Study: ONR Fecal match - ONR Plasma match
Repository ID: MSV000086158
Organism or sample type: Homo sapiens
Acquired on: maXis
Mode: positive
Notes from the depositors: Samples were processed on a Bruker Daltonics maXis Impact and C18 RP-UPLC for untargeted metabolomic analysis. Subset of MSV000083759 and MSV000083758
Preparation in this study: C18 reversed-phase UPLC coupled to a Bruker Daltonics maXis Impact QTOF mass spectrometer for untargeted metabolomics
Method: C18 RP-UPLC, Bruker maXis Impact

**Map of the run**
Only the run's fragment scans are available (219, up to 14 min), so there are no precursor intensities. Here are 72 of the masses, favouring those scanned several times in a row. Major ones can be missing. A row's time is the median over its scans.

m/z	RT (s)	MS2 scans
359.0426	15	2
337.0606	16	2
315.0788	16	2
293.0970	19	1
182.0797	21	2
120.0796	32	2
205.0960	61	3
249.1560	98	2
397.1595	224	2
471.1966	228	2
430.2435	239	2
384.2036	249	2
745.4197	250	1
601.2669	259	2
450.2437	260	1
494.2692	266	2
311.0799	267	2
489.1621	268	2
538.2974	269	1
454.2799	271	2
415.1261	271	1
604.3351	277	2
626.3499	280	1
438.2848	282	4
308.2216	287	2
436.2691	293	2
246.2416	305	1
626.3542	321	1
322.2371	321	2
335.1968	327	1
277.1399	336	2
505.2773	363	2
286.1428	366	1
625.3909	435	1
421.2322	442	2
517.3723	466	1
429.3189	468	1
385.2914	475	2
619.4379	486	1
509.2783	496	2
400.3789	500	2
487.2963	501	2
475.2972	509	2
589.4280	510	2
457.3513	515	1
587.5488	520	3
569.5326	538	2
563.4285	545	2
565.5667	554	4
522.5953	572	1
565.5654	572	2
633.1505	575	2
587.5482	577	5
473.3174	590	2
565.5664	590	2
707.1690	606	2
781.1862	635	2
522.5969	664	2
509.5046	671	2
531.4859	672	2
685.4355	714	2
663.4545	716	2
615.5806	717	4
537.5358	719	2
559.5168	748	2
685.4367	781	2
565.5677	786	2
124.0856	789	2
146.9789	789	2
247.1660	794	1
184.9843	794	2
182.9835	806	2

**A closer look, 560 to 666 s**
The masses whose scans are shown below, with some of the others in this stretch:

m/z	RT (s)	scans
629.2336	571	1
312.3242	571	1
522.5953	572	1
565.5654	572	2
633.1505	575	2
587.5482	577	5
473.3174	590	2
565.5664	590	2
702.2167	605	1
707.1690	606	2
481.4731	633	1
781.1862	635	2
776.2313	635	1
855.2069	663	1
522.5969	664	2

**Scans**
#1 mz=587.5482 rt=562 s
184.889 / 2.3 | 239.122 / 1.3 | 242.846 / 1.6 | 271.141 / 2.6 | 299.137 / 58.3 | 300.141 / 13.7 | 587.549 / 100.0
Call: The ion is C36H72N2NaO2+. This ion alone may not settle the call.

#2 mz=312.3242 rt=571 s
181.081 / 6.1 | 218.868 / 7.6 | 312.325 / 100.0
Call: The ion is C20H42NO+. This scan alone may not settle the call.

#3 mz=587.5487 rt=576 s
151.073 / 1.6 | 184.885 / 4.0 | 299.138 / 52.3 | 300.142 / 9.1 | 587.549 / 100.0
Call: The ion is C36H72N2NaO2+. This ion alone may not settle the call.

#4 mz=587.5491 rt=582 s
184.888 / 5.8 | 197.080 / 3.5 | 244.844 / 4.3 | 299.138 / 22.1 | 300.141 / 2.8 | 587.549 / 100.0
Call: The ion is C36H72N2NaO2+. This ion alone may not settle the call.

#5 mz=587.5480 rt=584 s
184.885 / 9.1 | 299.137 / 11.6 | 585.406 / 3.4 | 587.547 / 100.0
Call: The ion is C36H72N2NaO2+. This ion alone may not settle the call.

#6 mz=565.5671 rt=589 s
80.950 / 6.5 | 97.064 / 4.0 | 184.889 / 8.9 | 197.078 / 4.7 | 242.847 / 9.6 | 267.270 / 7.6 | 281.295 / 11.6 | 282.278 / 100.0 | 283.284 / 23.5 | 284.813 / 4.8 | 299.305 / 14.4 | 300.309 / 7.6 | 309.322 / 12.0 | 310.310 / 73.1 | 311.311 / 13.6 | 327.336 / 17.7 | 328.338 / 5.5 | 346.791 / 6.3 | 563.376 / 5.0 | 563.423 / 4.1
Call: [M+H]+ of C36H72N2O2; a weak lead is N-[2-(hexadecanoylamino)ethyl]octadecanamide, CCCCCCCCCCCCCCCCCC(=O)NCCNC(=O)CCCCCCCCCCCCCCC or something close to it. This scan alone may not settle the call. Confidence 0.69.
Assigned peaks:
97.064 = C6H9O+
281.295 = C18H37N2+
282.278 = C18H36NO+
299.305 = C18H39N2O+
309.322 = C20H41N2+
310.310 = C20H40NO+
327.336 = C20H43N2O+

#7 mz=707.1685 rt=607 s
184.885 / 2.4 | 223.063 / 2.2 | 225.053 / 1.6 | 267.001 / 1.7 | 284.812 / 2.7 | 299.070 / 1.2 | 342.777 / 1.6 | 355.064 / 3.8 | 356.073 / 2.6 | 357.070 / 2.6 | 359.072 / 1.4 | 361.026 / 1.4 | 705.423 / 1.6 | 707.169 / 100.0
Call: Likely siloxane background ion. This scan alone may not settle the call. Confidence 0.92.

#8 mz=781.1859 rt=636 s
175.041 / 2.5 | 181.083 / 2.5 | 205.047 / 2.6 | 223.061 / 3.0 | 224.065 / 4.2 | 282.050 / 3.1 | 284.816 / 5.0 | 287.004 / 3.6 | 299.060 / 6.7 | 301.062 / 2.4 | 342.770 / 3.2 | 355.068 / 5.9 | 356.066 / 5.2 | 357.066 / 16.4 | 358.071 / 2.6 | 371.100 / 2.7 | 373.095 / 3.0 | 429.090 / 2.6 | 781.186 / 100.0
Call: Likely siloxane background ion. This scan alone may not settle the call. Confidence 0.93.

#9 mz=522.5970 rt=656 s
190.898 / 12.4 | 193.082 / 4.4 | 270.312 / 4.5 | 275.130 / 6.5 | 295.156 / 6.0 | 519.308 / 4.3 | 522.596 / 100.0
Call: Best ion formula, uncertain: C36H76N+. This scan alone may not settle the call.

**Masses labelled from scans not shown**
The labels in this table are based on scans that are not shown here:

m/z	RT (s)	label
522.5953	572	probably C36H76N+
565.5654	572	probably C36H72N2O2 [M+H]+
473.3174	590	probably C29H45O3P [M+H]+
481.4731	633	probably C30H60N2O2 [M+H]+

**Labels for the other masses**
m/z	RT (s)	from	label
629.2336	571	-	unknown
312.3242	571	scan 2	probably C20H42NO+
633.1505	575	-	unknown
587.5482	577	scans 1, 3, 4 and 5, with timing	probably [M+Na]+ of the molecule that gives 565.5654 (C36H72N2O2)
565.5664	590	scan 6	tentatively N-[2-(hexadecanoylamino)ethyl]octadecanamide or an isomer, C36H72N2O2 [M+H]+, usually a lab contaminant
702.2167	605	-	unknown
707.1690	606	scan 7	probably a siloxane background ion
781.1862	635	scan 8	probably a siloxane background ion
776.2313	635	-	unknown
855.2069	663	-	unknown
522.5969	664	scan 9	tentatively C36H76N+

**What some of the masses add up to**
- At 572 s, 2 masses probably come from one molecule, C36H72N2O2: 565.5654 [M+H]+ and 587.5482 [M+Na]+.